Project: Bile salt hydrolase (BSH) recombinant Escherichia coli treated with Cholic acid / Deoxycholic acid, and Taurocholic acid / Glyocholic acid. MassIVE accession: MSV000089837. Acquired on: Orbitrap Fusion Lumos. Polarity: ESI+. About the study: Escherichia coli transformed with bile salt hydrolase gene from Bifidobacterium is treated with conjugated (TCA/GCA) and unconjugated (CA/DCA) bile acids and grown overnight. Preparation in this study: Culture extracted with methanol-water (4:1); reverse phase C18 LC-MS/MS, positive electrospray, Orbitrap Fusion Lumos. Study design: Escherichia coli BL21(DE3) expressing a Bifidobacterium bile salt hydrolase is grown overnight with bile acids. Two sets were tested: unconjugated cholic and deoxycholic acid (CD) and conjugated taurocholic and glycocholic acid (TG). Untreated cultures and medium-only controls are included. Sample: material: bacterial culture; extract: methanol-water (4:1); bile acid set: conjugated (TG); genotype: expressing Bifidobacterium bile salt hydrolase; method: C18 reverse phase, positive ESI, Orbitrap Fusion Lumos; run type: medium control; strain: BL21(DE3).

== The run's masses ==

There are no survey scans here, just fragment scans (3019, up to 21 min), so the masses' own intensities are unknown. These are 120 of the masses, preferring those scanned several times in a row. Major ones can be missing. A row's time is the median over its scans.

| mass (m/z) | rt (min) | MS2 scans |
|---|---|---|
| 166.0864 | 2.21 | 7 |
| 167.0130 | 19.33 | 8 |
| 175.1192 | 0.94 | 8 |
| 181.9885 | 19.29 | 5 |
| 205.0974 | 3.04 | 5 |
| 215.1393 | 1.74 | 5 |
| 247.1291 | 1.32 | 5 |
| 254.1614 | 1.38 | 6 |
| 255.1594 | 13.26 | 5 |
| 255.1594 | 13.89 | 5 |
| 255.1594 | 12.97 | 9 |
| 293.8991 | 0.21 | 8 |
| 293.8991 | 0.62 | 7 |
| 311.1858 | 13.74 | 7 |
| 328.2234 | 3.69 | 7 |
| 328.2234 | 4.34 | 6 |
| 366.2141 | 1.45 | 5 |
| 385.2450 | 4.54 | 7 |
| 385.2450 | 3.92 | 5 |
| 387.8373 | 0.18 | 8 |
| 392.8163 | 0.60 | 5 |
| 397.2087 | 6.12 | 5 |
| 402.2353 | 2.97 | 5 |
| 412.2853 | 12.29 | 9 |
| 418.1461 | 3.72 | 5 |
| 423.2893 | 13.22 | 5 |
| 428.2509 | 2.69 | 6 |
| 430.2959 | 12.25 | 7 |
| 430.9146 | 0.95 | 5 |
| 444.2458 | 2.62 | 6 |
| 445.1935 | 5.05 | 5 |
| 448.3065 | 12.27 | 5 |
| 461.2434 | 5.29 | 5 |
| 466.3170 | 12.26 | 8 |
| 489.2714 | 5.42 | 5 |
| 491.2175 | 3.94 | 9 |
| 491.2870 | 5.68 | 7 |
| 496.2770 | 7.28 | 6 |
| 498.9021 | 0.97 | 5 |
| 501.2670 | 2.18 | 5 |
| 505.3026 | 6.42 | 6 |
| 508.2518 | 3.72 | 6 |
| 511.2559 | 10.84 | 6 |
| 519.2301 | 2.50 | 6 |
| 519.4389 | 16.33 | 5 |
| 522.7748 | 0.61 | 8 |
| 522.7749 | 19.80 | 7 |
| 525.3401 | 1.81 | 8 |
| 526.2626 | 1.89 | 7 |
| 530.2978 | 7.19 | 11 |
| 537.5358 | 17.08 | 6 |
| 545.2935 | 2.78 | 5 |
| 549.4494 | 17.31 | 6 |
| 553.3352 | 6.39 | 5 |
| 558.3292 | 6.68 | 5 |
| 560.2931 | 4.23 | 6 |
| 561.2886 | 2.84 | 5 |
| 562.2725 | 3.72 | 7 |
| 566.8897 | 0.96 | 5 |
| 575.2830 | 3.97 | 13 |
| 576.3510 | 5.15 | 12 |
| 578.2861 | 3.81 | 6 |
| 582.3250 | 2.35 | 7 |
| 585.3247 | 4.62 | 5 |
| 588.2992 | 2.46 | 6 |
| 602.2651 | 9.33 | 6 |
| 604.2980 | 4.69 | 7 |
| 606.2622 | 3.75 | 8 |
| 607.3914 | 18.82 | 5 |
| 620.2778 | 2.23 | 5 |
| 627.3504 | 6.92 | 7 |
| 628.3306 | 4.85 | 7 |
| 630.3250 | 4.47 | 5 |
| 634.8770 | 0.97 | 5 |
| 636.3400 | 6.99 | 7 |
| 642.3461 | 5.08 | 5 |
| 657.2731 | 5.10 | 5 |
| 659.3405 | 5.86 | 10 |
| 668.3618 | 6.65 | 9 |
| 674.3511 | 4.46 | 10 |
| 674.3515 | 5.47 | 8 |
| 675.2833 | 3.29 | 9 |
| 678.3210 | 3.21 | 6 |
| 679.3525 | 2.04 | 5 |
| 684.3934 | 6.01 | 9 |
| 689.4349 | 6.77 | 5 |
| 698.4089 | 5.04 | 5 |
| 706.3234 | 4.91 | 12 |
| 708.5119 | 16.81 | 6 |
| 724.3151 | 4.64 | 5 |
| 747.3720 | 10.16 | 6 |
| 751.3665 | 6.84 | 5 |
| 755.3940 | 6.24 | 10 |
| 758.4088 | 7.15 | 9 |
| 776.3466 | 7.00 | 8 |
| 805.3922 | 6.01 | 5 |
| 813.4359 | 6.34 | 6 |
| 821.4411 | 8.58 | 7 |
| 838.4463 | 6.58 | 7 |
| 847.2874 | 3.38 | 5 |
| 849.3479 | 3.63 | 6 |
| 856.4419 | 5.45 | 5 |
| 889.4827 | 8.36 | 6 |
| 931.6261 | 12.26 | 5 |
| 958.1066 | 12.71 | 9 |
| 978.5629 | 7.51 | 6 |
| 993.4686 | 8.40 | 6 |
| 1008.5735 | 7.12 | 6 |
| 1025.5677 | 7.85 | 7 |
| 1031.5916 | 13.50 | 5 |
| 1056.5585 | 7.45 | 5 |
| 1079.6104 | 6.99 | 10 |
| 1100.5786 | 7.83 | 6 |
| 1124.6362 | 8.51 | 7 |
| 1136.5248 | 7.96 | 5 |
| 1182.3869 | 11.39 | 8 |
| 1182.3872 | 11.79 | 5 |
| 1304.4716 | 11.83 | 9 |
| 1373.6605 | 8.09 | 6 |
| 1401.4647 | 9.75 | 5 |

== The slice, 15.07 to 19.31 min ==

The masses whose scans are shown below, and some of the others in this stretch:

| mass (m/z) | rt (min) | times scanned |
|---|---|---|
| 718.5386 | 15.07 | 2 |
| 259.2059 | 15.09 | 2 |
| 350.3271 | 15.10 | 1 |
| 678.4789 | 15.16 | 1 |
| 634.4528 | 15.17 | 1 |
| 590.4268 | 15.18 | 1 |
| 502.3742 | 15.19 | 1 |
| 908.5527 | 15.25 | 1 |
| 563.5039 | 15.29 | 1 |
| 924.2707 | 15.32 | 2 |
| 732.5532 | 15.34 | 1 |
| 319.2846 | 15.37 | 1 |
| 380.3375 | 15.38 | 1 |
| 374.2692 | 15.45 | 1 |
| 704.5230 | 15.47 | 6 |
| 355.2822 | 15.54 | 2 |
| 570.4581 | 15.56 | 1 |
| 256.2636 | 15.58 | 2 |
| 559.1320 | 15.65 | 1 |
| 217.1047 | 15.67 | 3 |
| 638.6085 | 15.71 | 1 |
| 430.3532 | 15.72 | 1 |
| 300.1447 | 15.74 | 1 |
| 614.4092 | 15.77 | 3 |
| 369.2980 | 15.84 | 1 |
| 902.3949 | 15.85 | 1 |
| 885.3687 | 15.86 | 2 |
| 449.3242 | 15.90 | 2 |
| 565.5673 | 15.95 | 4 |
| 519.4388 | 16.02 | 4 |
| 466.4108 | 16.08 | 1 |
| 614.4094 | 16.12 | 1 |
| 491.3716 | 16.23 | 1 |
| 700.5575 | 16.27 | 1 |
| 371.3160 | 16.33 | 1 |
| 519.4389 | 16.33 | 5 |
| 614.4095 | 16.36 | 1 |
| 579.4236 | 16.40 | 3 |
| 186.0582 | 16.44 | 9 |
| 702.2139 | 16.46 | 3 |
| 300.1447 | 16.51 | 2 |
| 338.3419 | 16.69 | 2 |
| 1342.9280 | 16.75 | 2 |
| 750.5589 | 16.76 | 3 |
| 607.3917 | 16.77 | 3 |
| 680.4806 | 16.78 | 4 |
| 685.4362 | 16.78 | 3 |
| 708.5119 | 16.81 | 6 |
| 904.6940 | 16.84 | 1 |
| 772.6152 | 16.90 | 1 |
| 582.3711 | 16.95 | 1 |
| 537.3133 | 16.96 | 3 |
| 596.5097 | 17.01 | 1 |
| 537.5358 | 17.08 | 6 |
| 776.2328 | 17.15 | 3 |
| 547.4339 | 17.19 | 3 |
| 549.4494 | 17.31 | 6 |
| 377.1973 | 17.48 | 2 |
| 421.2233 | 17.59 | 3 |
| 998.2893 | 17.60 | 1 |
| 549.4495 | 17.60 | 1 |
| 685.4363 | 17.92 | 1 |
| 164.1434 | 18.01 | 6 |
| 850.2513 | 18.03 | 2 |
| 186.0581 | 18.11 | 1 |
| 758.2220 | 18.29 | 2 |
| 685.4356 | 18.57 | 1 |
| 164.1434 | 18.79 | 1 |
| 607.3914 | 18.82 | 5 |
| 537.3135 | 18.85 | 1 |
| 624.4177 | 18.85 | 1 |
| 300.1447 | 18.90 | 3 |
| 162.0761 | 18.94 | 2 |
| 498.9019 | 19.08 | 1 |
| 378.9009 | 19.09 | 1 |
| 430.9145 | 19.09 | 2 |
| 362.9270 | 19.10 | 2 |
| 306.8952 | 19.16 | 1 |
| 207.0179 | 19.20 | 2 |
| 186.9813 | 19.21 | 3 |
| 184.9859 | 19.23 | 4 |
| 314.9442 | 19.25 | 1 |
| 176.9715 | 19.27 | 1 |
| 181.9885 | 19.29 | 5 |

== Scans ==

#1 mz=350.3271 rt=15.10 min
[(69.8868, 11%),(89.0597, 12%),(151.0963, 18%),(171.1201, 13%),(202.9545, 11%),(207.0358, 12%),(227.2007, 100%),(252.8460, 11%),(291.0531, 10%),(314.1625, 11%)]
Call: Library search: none. No formula scored well. Small ions: 151.0963 C6H15O4+, 89.0597 C4H9O2+.

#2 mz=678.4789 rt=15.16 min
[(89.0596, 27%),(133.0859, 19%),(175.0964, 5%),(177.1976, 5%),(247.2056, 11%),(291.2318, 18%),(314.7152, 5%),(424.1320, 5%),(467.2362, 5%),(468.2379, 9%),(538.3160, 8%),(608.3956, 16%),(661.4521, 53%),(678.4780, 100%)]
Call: Ion C35H68NO11+, likely [M+NH4]+ of C35H64O11; structure open.
Ranked candidates for C35H64O11 [M+NH4]+:
- 44% CCCCCCCCCc1ccc(OCCOCCOCCOCCOCCOCCOCCOCCOCCOCCO)cc1
- 56% none of these
Peak formulas, by exact mass:
- 678.4780: C35H68NO11+ (precursor)
- 661.4521: C35H65O11+
- 291.2318: C19H31O2+
- 247.2056: C17H27O+
- 175.0964: C8H15O4+
- 133.0859: C6H13O3+
- 89.0596: C4H9O2+

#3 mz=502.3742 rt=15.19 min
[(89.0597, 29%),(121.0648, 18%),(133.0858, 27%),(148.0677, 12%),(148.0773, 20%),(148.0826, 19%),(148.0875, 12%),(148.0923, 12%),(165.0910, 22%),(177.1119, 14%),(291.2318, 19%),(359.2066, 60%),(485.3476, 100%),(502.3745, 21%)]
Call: Ion formula probably C27H52NO7+.
Ranked candidates for C27H48O7 [M+NH4]+:
- 38% CCCCCCCCCc1ccc(OCCOCCOCCOCCOCCOCCO)cc1
- 6% CCCCCCCCCc1ccccc1OCCOCCOCCOCCOCCOCCO
- 56% none of these
Peak formulas, by exact mass:
- 502.3745: C27H52NO7+ (precursor)
- 485.3476: C27H49O7+
- 359.2066: C18H31O7+
- 165.0910: C10H13O2+
- 121.0648: C8H9O+

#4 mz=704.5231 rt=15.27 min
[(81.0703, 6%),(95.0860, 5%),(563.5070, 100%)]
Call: The ion is C38H75NO8P+.

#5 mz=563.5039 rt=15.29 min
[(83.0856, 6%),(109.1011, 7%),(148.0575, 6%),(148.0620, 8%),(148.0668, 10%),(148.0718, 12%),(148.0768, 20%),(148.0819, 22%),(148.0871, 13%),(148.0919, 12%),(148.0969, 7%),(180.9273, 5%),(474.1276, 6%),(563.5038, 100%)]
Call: Ion formula probably C36H67O4+. A better scan would help confirm this.

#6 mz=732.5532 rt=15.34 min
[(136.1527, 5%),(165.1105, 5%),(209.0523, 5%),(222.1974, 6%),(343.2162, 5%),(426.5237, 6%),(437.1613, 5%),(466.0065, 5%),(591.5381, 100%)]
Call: Ion formula probably C40H79NO8P+.

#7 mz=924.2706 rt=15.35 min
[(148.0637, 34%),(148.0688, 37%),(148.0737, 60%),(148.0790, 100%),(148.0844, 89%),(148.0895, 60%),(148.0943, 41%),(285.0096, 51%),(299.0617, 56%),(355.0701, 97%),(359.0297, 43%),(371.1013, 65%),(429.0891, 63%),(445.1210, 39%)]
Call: Reads as siloxane background ion. A better scan would help confirm this.

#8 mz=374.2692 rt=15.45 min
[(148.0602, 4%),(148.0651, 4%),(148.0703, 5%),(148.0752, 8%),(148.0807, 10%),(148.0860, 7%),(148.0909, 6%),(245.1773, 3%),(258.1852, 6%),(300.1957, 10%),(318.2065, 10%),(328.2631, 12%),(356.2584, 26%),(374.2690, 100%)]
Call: Ion C23H36NO3+, likely [M+H]+ of C23H35NO3; structure open.
Peak formulas, by exact mass:
- 374.2690: C23H36NO3+ (precursor)
- 356.2584: C23H34NO2+
- 328.2631: C22H34NO+
- 318.2065: C19H28NO3+
- 300.1957: C19H26NO2+
- 258.1852: C17H24NO+
- 245.1773: C16H23NO+•

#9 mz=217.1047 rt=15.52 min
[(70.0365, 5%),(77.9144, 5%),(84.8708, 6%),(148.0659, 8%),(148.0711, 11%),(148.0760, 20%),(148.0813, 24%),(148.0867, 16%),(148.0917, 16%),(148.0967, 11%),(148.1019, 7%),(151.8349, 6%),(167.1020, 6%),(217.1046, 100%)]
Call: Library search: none. No formula scored well.

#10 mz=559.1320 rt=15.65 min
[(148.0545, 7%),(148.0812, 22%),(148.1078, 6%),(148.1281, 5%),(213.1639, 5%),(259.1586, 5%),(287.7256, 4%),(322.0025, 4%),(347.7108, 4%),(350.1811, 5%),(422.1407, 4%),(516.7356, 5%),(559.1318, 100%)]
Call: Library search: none. No formula scored well. Small ions: 148.1078 C5H14N3O2+.

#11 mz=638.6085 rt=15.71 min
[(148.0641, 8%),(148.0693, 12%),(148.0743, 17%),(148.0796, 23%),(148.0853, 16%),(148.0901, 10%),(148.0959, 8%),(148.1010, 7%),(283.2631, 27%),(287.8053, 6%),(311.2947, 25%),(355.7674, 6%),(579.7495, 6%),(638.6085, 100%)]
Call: Ion formula probably C40H80NO4+.

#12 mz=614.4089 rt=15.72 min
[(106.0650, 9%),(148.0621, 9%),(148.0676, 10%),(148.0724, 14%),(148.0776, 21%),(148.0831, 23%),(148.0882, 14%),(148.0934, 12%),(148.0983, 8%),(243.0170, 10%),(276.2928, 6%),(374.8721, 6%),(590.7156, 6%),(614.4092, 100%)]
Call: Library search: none. No formula scored well. Small ions: 106.0650 C7H8N+.

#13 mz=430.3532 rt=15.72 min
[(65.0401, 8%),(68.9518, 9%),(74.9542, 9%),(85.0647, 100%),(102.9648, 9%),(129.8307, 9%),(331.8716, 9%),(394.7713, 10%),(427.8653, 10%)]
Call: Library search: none. Tentative formulas, best first: C24H48NO5+, score 0.11. Small ions: 85.0647 C5H9O+.

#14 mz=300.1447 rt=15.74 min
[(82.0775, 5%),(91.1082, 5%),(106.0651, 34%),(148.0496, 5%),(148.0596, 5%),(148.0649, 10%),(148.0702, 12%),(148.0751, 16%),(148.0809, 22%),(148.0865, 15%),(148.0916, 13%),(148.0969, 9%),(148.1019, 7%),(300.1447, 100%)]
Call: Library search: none. No formula scored well. Small ions: 106.0651 C7H8N+.

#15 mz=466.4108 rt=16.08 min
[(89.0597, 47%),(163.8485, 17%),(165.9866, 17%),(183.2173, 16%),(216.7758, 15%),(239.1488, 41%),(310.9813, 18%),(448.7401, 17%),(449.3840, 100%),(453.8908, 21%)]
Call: Ion formula probably C25H56NO6+.
Ranked candidates for C25H52O6 [M+NH4]+:
- 13% CCCCCCCCCCCCCCCOCCOCCOCCOCCOCCO
- 87% none of these
Peak formulas, by exact mass:
- 449.3840: C25H53O6+
- 239.1488: C10H23O6+

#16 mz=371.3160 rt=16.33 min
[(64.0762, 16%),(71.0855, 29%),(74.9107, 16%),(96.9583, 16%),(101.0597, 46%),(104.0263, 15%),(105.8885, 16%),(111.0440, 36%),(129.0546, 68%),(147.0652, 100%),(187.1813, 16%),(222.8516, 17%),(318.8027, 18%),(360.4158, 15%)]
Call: Likely Di(2-ethylhexyl) adipate, CCCCC(CC)COC(=O)CCCCC(=O)OCC(CC)CCCC (C22H42O4, [M+H]+).
Ranked candidates for C22H42O4 [M+H]+:
- 83% Di(2-ethylhexyl) adipate, CCCCC(CC)COC(=O)CCCCC(=O)OCC(CC)CCCC
- 17% none of these
Peak formulas, by exact mass:
- 147.0652: C6H11O4+
- 129.0546: C6H9O3+
- 111.0440: C6H7O2+
- 101.0597: C5H9O2+
- 71.0855: C5H11+

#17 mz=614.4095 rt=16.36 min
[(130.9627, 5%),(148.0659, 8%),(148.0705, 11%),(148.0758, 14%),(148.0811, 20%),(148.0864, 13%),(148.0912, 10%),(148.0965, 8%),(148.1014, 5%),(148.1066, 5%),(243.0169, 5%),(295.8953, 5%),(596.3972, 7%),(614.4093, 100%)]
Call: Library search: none. No formula scored well. Mass differences fit H2O to 596.3972.

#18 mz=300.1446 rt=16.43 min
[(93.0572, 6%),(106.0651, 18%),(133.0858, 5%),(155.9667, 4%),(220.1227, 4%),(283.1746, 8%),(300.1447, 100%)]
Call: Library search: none. No formula scored well. Small ions: 133.0858 C6H13O3+, 106.0651 C7H8N+.

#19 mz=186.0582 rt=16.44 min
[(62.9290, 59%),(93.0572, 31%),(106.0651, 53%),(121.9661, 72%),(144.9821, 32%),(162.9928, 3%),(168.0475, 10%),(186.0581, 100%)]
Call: Reads as metal adduct ion.

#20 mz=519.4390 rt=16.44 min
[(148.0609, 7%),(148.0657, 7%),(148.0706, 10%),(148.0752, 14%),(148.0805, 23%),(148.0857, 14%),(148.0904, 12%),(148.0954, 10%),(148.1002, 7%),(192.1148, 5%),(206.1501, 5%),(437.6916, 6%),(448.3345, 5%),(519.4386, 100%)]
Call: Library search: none. No formula scored well.

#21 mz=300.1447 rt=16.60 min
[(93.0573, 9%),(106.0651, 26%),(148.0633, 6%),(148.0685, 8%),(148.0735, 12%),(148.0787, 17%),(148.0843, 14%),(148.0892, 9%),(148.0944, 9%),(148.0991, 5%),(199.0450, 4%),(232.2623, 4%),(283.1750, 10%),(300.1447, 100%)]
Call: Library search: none. No formula scored well. Small ions: 106.0651 C7H8N+.

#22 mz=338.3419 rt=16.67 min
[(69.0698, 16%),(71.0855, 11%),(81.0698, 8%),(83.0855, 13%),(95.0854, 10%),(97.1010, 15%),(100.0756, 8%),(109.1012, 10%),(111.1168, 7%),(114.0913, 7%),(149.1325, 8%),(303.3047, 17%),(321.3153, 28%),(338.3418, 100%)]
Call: A weak lead: FA 22:1 amide, C22H43NO, [M+H]+.
Peak formulas, by exact mass:
- 338.3418: C22H44NO+ (precursor)
- 321.3153: C22H41O+
- 303.3047: C22H39+
- 149.1325: C11H17+
- 114.0913: C6H12NO+
- 111.1168: C8H15+
- 109.1012: C8H13+
- 100.0756: C5H10NO+
- 97.1010: C7H13+
- 95.0854: C7H11+
- 83.0855: C6H11+
- 81.0698: C6H9+
- 71.0855: C5H11+
- 69.0698: C5H9+

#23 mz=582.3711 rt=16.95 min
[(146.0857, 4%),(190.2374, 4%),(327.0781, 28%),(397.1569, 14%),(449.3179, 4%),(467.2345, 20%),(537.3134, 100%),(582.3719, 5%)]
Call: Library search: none. Tentative formulas, best first: C35H53NO4P+, score 0.22. Mass differences fit C2H7N to 537.3134.

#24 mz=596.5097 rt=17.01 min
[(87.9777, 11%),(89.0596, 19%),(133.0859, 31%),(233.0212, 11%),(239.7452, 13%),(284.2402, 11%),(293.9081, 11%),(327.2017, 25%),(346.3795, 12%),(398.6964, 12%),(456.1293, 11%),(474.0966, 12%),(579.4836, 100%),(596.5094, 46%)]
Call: Ion formula probably C32H70NO8+.
Ranked candidates for C32H66O8 [M+NH4]+:
- 34% CCCCCCCCCCCCCCCCCCOCCOCCOCCOCCOCCOCCOCCO
- 66% none of these
Peak formulas, by exact mass:
- 596.5094: C32H70NO8+ (precursor)
- 579.4836: C32H67O8+
- 327.2017: C14H31O8+

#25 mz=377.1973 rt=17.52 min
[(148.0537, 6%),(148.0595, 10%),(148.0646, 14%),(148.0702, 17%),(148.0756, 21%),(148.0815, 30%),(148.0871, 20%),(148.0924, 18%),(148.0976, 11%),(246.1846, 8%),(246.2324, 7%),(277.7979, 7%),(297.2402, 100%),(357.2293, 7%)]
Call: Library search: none. No formula scored well. Mass differences fit SO3 to 297.2402.

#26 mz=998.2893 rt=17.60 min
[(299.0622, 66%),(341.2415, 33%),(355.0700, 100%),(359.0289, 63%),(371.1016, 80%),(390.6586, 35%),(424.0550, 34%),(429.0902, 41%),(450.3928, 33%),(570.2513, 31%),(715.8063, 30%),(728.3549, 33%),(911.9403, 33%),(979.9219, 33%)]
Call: Reads as siloxane background ion. A better scan would help confirm this.

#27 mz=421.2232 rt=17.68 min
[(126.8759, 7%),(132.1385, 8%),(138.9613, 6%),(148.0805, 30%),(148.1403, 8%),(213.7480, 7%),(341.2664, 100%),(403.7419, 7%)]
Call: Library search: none. No formula scored well. Mass differences fit SO3 to 341.2664. Small ions: 132.1385 C7H18NO+.

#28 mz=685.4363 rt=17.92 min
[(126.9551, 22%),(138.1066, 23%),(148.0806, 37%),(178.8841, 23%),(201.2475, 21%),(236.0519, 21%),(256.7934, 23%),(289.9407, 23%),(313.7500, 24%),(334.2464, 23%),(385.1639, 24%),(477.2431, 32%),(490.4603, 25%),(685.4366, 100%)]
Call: The ion is C42H63NaO4P+. This ion alone may not settle the call. Some main peaks are unassigned, so the spectrum may be mixed.

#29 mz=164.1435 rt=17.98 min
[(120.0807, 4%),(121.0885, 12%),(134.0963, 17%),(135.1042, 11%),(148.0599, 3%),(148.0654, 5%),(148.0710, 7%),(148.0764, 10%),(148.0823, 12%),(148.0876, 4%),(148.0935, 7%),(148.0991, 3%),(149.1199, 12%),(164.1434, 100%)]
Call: The ion is C11H18N+. A better scan would help confirm this.

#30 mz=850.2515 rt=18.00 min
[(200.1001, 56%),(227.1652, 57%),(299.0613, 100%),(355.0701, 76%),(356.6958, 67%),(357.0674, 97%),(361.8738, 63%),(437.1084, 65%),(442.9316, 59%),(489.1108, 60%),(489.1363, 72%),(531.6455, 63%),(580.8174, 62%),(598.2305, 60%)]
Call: Reads as siloxane background ion. A better scan would help confirm this.

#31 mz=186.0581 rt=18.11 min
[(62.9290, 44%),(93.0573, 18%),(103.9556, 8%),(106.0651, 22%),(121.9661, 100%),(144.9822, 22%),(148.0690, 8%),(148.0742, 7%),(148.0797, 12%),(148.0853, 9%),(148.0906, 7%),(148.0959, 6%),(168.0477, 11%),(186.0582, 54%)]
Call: Reads as metal adduct ion.

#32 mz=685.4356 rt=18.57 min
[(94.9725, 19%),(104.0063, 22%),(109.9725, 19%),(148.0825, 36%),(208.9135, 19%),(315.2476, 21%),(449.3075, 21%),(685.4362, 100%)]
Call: The ion is C42H63NaO4P+. This ion alone may not settle the call.

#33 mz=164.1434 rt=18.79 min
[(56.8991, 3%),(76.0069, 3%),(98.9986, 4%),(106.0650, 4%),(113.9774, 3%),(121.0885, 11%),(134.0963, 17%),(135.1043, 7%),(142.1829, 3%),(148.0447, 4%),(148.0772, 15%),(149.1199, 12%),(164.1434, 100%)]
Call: The ion is C11H18N+. A better scan would help confirm this.

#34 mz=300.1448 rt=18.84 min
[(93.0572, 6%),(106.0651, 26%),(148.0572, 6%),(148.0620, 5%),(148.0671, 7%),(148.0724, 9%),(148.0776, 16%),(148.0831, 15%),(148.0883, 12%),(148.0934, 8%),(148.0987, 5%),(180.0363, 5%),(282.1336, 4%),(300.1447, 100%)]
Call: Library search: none. No formula scored well. Mass differences fit H2O to 282.1336. Small ions: 106.0651 C7H8N+.

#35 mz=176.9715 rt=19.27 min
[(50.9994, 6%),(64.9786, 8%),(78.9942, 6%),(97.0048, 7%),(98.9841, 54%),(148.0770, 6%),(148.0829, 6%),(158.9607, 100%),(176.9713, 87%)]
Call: Tentatively Medronic acid, O=P(O)(O)CP(=O)(O)O or a related isomer (CH6O6P2, [M+H]+). Likely class: Organic phosphonic acids and derivatives.
Ranked candidates for CH6O6P2 [M+H]+:
- 47% Medronic acid, O=P(O)(O)CP(=O)(O)O
- 53% none of these
Peak formulas, by exact mass:
- 176.9713: CH7O6P2+ (precursor)
- 158.9607: CH5O5P2+
- 97.0048: CH6O3P+

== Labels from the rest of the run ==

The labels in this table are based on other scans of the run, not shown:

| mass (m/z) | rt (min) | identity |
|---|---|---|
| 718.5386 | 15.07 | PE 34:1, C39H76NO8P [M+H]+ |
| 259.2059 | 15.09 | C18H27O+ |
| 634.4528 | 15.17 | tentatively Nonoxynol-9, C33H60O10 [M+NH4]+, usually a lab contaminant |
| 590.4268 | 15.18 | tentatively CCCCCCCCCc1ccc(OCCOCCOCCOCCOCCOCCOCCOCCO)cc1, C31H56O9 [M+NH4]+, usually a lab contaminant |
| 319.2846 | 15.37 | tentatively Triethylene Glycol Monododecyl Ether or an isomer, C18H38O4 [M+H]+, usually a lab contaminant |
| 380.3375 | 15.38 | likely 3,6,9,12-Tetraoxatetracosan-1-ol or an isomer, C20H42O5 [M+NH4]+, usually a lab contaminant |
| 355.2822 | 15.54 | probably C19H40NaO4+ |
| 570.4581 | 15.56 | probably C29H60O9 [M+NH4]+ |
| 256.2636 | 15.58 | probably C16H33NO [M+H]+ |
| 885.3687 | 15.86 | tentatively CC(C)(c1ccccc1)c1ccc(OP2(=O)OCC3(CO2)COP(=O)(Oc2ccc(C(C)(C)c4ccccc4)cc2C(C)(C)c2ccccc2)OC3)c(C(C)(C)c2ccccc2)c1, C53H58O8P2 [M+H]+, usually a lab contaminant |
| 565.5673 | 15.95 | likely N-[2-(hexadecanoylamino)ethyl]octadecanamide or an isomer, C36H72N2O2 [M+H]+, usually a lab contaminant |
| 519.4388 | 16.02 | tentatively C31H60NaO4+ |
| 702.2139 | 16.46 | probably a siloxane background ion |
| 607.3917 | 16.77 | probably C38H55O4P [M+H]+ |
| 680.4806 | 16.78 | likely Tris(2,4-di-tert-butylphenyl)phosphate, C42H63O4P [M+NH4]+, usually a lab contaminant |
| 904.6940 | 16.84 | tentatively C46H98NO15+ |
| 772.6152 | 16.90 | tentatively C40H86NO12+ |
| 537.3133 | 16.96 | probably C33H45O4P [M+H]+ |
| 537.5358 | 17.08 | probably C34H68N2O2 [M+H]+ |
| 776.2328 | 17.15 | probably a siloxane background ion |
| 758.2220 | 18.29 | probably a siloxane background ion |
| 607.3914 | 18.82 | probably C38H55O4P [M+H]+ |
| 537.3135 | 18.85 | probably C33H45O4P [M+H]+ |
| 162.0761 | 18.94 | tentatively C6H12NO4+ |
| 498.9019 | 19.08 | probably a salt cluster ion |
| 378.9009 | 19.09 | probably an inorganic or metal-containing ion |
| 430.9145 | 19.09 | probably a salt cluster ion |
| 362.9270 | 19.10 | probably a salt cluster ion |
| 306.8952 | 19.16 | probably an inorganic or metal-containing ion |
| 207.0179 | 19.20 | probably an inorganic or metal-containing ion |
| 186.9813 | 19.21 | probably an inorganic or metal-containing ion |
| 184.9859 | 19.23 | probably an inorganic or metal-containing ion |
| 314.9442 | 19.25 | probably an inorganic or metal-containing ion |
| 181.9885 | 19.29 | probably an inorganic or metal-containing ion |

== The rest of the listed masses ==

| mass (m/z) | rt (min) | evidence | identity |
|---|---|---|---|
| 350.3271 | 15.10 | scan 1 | unknown |
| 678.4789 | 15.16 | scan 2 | probably C35H64O11 [M+NH4]+, in a PEG-type series, so probably a contaminant |
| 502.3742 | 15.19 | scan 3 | tentatively C27H52NO7+, in a PEG-type series, so probably a contaminant |
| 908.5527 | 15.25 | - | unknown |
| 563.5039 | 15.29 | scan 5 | tentatively C36H67O4+ |
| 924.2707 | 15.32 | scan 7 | probably a siloxane background ion |
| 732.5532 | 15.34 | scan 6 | tentatively C40H79NO8P+ |
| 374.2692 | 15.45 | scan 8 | probably C23H35NO3 [M+H]+ |
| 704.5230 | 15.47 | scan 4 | probably C38H75NO8P+ |
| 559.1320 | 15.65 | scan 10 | unknown |
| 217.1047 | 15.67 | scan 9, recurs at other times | unknown (perhaps background, or a peak's tail) |
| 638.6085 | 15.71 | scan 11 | tentatively C40H80NO4+ |
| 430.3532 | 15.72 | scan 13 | unknown |
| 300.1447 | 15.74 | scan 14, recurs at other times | unknown (perhaps background, or a peak's tail) |
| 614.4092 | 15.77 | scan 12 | unknown |
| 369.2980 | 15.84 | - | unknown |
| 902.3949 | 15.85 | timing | probably [M+NH4]+ of the molecule that gives 885.3687 (C53H58O8P2), usually a lab contaminant |
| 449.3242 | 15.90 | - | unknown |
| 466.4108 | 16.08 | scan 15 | tentatively C25H56NO6+ |
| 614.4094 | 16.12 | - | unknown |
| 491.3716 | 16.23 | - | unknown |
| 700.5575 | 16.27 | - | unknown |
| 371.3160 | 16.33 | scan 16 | likely Di(2-ethylhexyl) adipate, C22H42O4 [M+H]+, usually a lab contaminant |
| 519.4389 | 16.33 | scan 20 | unknown |
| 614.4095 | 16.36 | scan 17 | unknown |
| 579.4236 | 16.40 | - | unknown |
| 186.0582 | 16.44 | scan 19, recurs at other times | probably a metal adduct ion (perhaps background, or a peak's tail) |
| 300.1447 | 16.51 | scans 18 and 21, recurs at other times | unknown (perhaps background, or a peak's tail) |
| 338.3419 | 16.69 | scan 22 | tentatively FA 22:1 amide, C22H43NO [M+H]+, usually a lab contaminant |
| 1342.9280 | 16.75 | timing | probably [2M+NH4]+ of the molecule that gives 680.4806 (likely Tris(2,4-di-tert-butylphenyl)phosphate), usually a lab contaminant |
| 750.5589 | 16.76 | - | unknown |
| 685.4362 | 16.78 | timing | probably [M+Na]+ of the molecule that gives 680.4806 (likely Tris(2,4-di-tert-butylphenyl)phosphate), usually a lab contaminant |
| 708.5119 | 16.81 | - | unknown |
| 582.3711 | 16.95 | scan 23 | unknown |
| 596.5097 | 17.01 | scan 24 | tentatively C32H70NO8+ |
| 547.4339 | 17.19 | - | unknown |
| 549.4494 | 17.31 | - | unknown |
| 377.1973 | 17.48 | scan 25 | unknown |
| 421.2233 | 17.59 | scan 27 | unknown |
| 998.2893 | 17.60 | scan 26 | probably a siloxane background ion |
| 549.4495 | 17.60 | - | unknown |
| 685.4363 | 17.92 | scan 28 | probably C42H63NaO4P+ (the spectrum may be mixed) |
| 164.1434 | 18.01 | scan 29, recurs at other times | probably C11H18N+ (perhaps background, or a peak's tail) |
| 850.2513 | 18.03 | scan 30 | probably a siloxane background ion |
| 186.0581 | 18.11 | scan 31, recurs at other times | probably a metal adduct ion (perhaps background, or a peak's tail) |
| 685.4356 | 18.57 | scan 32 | probably C42H63NaO4P+ |
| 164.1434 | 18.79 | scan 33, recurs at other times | probably C11H18N+ (perhaps background, or a peak's tail) |
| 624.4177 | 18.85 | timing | probably [M+NH4]+ of the molecule that gives 607.3914 (C38H55O4P) |
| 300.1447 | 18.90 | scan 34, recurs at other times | unknown (perhaps background, or a peak's tail) |
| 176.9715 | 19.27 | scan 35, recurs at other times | tentatively Medronic acid or an isomer, CH6O6P2 [M+H]+ (perhaps background, or a peak's tail) |

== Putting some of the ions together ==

- At 15.86 min, 2 masses probably come from one molecule, tentatively CC(C)(c1ccccc1)c1ccc(OP2(=O)OCC3(CO2)COP(=O)(Oc2ccc(C(C)(C)c4ccccc4)cc2C(C)(C)c2ccccc2)OC3)c(C(C)(C)c2ccccc2)c1 (C53H58O8P2), usually a lab contaminant: 885.3687 [M+H]+ and 902.3949 [M+NH4]+.
- At 16.78 min, 3 masses probably come from one molecule, likely Tris(2,4-di-tert-butylphenyl)phosphate (C42H63O4P), usually a lab contaminant: 680.4806 [M+NH4]+, 685.4362 [M+Na]+ and 1342.9280 [2M+NH4]+.
- At 18.82 min, 2 masses probably come from one molecule, C38H55O4P: 607.3914 [M+H]+ and 624.4177 [M+NH4]+.